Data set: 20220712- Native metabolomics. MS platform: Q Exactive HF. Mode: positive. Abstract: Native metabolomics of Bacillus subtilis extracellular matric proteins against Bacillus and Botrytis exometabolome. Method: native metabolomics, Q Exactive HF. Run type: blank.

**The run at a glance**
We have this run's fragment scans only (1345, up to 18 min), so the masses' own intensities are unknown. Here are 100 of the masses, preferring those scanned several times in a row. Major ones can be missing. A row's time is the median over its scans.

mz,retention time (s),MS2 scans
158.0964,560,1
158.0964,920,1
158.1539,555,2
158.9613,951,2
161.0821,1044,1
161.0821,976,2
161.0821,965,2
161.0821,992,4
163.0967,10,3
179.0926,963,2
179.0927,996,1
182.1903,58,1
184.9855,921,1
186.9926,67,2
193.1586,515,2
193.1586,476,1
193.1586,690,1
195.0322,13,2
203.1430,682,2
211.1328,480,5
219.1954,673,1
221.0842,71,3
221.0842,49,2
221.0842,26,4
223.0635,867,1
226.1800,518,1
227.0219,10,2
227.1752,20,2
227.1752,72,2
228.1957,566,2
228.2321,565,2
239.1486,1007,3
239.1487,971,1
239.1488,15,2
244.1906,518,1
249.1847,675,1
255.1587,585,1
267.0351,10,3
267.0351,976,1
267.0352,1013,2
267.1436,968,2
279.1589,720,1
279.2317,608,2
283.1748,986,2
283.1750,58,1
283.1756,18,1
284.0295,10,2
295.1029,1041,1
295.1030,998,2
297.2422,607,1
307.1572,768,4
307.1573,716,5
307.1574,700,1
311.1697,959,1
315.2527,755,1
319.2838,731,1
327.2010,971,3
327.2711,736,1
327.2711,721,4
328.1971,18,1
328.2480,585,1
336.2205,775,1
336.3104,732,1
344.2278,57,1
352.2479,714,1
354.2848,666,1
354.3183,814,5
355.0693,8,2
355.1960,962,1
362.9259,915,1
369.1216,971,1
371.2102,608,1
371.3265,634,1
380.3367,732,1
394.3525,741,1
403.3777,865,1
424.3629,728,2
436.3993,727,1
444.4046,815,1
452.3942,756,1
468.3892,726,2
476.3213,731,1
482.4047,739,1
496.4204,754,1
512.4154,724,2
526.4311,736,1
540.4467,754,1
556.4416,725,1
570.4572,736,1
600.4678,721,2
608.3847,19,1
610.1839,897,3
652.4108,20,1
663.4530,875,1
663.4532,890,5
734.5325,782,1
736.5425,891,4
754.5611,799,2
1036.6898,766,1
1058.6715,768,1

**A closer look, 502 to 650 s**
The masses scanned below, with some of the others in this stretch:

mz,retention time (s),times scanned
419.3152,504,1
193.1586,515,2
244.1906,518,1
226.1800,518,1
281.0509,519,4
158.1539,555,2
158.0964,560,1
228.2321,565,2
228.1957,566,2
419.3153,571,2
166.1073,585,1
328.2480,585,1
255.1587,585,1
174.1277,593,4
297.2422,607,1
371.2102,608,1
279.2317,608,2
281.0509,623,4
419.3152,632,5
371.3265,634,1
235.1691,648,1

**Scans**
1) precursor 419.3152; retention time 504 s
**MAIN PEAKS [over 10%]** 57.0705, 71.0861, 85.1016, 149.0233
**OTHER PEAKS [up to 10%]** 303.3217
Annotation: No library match. No confident formula. By mass alone: 149.0233 C8H5O3+, 85.1016 C6H13+, 71.0861 C5H11+. Commonly read as 149.0233 (phthalate), though other structures fit.

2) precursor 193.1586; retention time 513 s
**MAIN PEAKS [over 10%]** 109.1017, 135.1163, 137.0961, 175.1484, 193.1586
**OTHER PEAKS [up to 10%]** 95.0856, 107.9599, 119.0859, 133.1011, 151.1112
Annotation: Ion C13H21O+, likely [M+H]+ of C13H20O; structure open.
Fragment ions:
- 193.1586: C13H21O+ precursor
- 175.1484: C13H19+
- 151.1112: C10H15O+
- 137.0961: C9H13O+
- 135.1163: C10H15+
- 133.1011: C10H13+
- 119.0859: C9H11+
- 109.1017: C8H13+
- 95.0856: C7H11+
Candidates for C13H20O [M+H]+, with the chance of each:
- Ionone, CC(=O)C=CC1C(C)=CCCC1(C)C (42%)
- 3,5,5-trimethyl-6-(2-methylprop-1-enyl)cyclohex-3-en-1-one, CC(C)=CC1C(=O)CC(C)=CC1(C)C (4%)
- not listed (54%)

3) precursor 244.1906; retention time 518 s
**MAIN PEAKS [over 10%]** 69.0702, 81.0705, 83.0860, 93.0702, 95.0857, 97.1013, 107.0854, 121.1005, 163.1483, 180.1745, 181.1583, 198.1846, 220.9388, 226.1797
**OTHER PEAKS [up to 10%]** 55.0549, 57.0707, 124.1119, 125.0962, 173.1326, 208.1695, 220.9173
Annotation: Ion C13H26NO3+, likely [M+H]+ of C13H25NO3; structure open.
Fragment ions:
- 226.1797: C13H24NO2+
- 208.1695: C13H22NO+
- 198.1846: C12H24NO+
- 181.1583: C12H21O+
- 180.1745: C12H22N+
- 173.1326: C13H17+
- 163.1483: C12H19+
- 125.0962: C8H13O+
- 124.1119: C8H14N+
- 121.1005: C9H13+
- 107.0854: C8H11+
- 97.1013: C7H13+
- 95.0857: C7H11+
- 93.0702: C7H9+
- 83.0860: C6H11+
- 81.0705: C6H9+
- 69.0702: C5H9+
- 57.0707: C4H9+
- 55.0549: C4H7+
Candidates for C13H25NO3 [M+H]+, with the chance of each:
- 13-amino-13-oxotridecanoic acid, NC(=O)CCCCCCCCCCCC(=O)O (in silico) (21%)
- not listed (79%)

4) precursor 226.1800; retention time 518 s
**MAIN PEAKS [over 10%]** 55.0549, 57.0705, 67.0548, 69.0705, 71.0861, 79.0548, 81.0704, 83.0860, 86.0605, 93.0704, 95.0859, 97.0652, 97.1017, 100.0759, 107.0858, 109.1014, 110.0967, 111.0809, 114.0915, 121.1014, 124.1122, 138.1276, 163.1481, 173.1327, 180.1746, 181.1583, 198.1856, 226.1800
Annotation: Elutes with scan 3, and the two masses fit one molecule, C13H25NO3, as [M+H]+ there and [M+H-H2O]+ here. That would make the ion C13H24NO2+.
Fragment ions:
- 226.1800: C13H24NO2+ precursor
- 181.1583: C12H21O+
- 180.1746: C12H22N+
- 163.1481: C12H19+
- 138.1276: C9H16N+
- 124.1122: C8H14N+
- 121.1014: C9H13+
- 114.0915: C6H12NO+
- 111.0809: C7H11O+
- 110.0967: C7H12N+
- 109.1014: C8H13+
- 107.0858: C8H11+
- 100.0759: C5H10NO+
- 97.1017: C7H13+
- 97.0652: C6H9O+
- 95.0859: C7H11+
- 93.0704: C7H9+
- 83.0860: C6H11+
- 81.0704: C6H9+
- 79.0548: C6H7+
- 71.0861: C5H11+
- 69.0705: C5H9+
- 67.0548: C5H7+
- 57.0705: C4H9+
- 55.0549: C4H7+

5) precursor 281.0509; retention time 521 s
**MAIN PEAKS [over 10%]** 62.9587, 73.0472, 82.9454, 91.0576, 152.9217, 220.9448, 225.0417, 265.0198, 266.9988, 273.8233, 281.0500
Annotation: Reads as siloxane background ion.

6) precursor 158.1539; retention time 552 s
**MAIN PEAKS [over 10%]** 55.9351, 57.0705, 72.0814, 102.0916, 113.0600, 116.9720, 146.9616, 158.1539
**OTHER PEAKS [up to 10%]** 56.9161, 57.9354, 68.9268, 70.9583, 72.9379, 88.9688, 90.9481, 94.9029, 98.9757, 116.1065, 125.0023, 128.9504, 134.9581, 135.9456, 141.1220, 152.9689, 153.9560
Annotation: Ion C9H20NO+, likely [M+H]+ of C9H19NO; structure open.

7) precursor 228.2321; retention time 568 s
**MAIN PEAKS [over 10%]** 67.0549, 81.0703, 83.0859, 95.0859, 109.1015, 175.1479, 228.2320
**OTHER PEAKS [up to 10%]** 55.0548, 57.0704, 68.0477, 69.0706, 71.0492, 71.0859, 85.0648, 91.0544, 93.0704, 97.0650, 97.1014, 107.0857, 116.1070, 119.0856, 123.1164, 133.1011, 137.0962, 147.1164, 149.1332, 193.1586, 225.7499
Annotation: The ion is C14H30NO+.
Fragment ions:
- 228.2320: C14H30NO+ precursor
- 123.1164: C9H15+
- 116.1070: C6H14NO+
- 109.1015: C8H13+
- 107.0857: C8H11+
- 97.1014: C7H13+
- 97.0650: C6H9O+
- 95.0859: C7H11+
- 93.0704: C7H9+
- 85.0648: C5H9O+
- 83.0859: C6H11+
- 81.0703: C6H9+
- 71.0859: C5H11+
- 71.0492: C4H7O+
- 69.0706: C5H9+
- 67.0549: C5H7+
- 57.0704: C4H9+
- 55.0548: C4H7+

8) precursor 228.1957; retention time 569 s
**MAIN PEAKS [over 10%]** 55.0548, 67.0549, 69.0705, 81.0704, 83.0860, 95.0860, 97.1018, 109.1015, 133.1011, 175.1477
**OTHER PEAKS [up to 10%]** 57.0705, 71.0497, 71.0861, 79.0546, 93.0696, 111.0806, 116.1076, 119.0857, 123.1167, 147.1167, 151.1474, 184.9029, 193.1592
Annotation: The ion is C13H26NO2+.
Fragment ions:
- 193.1592: C13H21O+
- 175.1477: C13H19+
- 151.1474: C11H19+
- 147.1167: C11H15+
- 133.1011: C10H13+
- 123.1167: C9H15+
- 119.0857: C9H11+
- 116.1076: C6H14NO+
- 111.0806: C7H11O+
- 109.1015: C8H13+
- 97.1018: C7H13+
- 95.0860: C7H11+
- 93.0696: C7H9+
- 83.0860: C6H11+
- 81.0704: C6H9+
- 79.0546: C6H7+
- 71.0861: C5H11+
- 71.0497: C4H7O+
- 69.0705: C5H9+
- 67.0549: C5H7+
- 57.0705: C4H9+
- 55.0548: C4H7+

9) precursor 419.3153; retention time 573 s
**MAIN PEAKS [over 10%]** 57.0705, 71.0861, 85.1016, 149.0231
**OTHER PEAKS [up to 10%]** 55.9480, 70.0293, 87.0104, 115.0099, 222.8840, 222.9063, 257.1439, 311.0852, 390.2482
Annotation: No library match. No confident formula. By mass alone: 149.0231 C8H5O3+, 85.1016 C6H13+, 71.0861 C5H11+. Commonly read as 149.0231 (phthalate), though other structures fit.

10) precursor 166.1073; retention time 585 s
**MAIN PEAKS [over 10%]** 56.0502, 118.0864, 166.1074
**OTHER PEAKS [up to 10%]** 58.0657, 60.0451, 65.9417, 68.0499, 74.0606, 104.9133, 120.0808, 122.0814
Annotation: The ion is C6H16NO4+. Likely class: Organonitrogen compounds.
Fragment ions:
- 166.1074: C6H16NO4+ precursor
- 122.0814: C4H12NO3+
- 118.0864: C5H12NO2+
- 74.0606: C3H8NO+
- 58.0657: C3H8N+
- 56.0502: C3H6N+

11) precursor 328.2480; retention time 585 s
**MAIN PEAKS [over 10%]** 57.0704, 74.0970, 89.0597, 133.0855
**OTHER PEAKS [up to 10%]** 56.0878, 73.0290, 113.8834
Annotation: The ion is C18H34NO4+.
Fragment ions:
- 74.0970: C4H12N+
- 73.0290: C3H5O2+
- 57.0704: C4H9+

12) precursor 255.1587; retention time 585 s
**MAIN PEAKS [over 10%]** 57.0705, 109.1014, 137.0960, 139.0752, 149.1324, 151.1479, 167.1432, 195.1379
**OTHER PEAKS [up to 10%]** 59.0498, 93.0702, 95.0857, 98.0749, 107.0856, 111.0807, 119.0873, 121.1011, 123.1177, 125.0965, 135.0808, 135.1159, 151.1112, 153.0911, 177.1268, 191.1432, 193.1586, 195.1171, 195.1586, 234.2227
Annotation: Ion C14H23O4+, likely [M+H]+ of C14H22O4; structure open.
Fragment ions:
- 195.1379: C12H19O2+
- 193.1586: C13H21O+
- 191.1432: C13H19O+
- 167.1432: C11H19O+
- 153.0911: C9H13O2+
- 151.1479: C11H19+
- 149.1324: C11H17+
- 139.0752: C8H11O2+
- 137.0960: C9H13O+
- 135.0808: C9H11O+
- 125.0965: C8H13O+
- 111.0807: C7H11O+
- 109.1014: C8H13+
- 107.0856: C8H11+
- 95.0857: C7H11+
- 57.0705: C4H9+

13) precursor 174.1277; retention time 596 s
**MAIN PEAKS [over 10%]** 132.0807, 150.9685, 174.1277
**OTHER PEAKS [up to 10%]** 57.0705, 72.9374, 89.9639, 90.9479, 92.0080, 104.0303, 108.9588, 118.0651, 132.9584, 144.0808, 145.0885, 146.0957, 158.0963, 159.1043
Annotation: [M+H]+ of C12H15N; best candidate, uncertain: 2,2,4-Trimethyl-1,2-dihydroquinoline, CC1=CC(C)(C)Nc2ccccc21.
Fragment ions:
- 174.1277: C12H16N+ precursor
- 159.1043: C11H13N+•
- 158.0963: C11H12N+
- 146.0957: C10H12N+
- 145.0885: C10H11N+•
- 144.0808: C10H10N+
- 132.0807: C9H10N+
- 118.0651: C8H8N+
- 57.0705: C4H9+
Candidates for C12H15N [M+H]+, with the chance of each:
- 2,2,4-Trimethyl-1,2-dihydroquinoline, CC1=CC(C)(C)Nc2ccccc21 (67%)
- not listed (33%)

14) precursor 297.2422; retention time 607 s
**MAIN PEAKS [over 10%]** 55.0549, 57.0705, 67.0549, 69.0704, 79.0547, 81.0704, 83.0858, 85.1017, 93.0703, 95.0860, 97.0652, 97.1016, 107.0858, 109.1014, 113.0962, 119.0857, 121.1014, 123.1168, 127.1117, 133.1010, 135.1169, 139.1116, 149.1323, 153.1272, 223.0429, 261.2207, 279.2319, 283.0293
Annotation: Tentatively the lipid FA 18:1;O2 (C18H34O4, [M+H-H2O]+).
Fragment ions:
- 279.2319: C18H31O2+
- 261.2207: C18H29O+
- 153.1272: C10H17O+
- 149.1323: C11H17+
- 139.1116: C9H15O+
- 135.1169: C10H15+
- 133.1010: C10H13+
- 127.1117: C8H15O+
- 123.1168: C9H15+
- 121.1014: C9H13+
- 119.0857: C9H11+
- 113.0962: C7H13O+
- 109.1014: C8H13+
- 107.0858: C8H11+
- 97.1016: C7H13+
- 97.0652: C6H9O+
- 95.0860: C7H11+
- 93.0703: C7H9+
- 85.1017: C6H13+
- 83.0858: C6H11+
- 81.0704: C6H9+
- 79.0547: C6H7+
- 69.0704: C5H9+
- 67.0549: C5H7+
- 57.0705: C4H9+
- 55.0549: C4H7+

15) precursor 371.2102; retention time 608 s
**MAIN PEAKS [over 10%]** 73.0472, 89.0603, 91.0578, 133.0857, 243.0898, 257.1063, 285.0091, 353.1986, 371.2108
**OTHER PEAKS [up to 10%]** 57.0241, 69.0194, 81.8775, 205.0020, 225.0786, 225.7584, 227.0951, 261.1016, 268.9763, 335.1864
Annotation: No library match. No confident formula. By mass alone: 133.0857 C6H13O3+, 89.0603 C4H9O2+. Commonly read as 133.0857 (polyethylene glycol unit), 89.0603 (polyethylene glycol unit), though other structures fit.

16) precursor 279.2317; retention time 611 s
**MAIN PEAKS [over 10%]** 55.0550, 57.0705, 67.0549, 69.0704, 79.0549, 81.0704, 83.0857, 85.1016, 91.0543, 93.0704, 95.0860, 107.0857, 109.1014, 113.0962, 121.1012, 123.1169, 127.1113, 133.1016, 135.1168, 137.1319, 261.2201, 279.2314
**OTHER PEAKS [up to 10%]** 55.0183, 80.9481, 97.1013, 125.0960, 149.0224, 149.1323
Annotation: Appears at about the same time as scan 14, and the two masses fit one molecule, C18H34O4, as [M+H-H2O]+ there and [M+H-2H2O]+ here. So this ion is probably C18H31O2+.
Fragment ions:
- 279.2314: C18H31O2+ precursor
- 149.1323: C11H17+
- 137.1319: C10H17+
- 135.1168: C10H15+
- 133.1016: C10H13+
- 127.1113: C8H15O+
- 125.0960: C8H13O+
- 123.1169: C9H15+
- 121.1012: C9H13+
- 113.0962: C7H13O+
- 109.1014: C8H13+
- 107.0857: C8H11+
- 97.1013: C7H13+
- 95.0860: C7H11+
- 93.0704: C7H9+
- 91.0543: C7H7+
- 85.1016: C6H13+
- 83.0857: C6H11+
- 81.0704: C6H9+
- 79.0549: C6H7+
- 69.0704: C5H9+
- 67.0549: C5H7+
- 57.0705: C4H9+
- 55.0550: C4H7+
- 55.0183: C3H3O+

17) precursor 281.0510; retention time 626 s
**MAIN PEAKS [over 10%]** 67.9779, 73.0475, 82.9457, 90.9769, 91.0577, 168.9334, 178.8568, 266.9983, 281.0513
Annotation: Reads as siloxane background ion.

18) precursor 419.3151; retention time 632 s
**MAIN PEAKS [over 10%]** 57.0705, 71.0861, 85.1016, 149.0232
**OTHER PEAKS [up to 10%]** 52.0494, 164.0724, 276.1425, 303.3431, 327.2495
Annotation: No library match. No confident formula. By mass alone: 149.0232 C8H5O3+, 85.1016 C6H13+, 71.0861 C5H11+. Commonly read as 149.0232 (phthalate), though other structures fit.

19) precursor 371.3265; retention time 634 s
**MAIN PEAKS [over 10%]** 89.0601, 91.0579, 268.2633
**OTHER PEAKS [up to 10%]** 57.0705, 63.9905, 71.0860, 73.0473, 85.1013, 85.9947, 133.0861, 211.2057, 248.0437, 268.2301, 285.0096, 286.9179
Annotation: The ion is C21H43N2O3+.
Fragment ions:
- 268.2633: C17H34NO+

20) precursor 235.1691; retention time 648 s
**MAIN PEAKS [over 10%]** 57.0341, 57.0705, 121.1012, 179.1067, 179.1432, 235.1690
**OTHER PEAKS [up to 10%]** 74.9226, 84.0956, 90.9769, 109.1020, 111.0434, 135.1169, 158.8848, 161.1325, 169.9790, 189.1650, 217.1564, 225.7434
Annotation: Ion C15H23O2+, likely [M+H]+ of C15H22O2; structure open.
Fragment ions:
- 235.1690: C15H23O2+ precursor
- 189.1650: C14H21+
- 179.1432: C12H19O+
- 179.1067: C11H15O2+
- 161.1325: C12H17+
- 135.1169: C10H15+
- 121.1012: C9H13+
- 111.0434: C6H7O2+
- 109.1020: C8H13+
- 57.0705: C4H9+
- 57.0341: C3H5O+

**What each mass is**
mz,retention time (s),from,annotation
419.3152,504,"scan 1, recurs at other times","unlabelled (perhaps background, or a peak's tail)"
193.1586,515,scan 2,probably C13H20O [M+H]+
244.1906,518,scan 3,probably C13H25NO3 [M+H]+
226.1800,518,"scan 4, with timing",probably [M+H-H2O]+ of the molecule that gives 244.1906 (C13H25NO3)
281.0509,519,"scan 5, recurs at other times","probably a siloxane background ion (perhaps background, or a peak's tail)"
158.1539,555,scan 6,probably C9H19NO [M+H]+
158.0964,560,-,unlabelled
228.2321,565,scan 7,C14H30NO+
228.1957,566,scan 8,C13H26NO2+
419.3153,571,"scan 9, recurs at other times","unlabelled (perhaps background, or a peak's tail)"
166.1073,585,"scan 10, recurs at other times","C6H16NO4+ (perhaps background, or a peak's tail)"
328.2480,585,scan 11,C18H34NO4+
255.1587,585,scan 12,probably C14H22O4 [M+H]+
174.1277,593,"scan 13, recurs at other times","tentatively 2,2,4-Trimethyl-1,2-dihydroquinoline, C12H15N [M+H]+, usually a lab contaminant (perhaps background, or a peak's tail)"
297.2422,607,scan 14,"tentatively FA 18:1;O2, C18H34O4 [M+H-H2O]+"
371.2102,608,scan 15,unlabelled
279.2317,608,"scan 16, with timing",probably [M+H-2H2O]+ of the molecule that gives 297.2422 (tentatively FA 18:1;O2)
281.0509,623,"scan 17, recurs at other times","probably a siloxane background ion (perhaps background, or a peak's tail)"
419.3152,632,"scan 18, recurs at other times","unlabelled (perhaps background, or a peak's tail)"
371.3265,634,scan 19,C21H43N2O3+
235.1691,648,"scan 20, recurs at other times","probably C15H22O2 [M+H]+ (perhaps background, or a peak's tail)"

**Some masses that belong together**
- At 518 s, 2 masses probably come from one molecule, C13H25NO3: 244.1906 [M+H]+ and 226.1800 [M+H-H2O]+.
- At 607 s, 2 masses probably come from one molecule, tentatively FA 18:1;O2 (C18H34O4): 297.2422 [M+H-H2O]+ and 279.2317 [M+H-2H2O]+.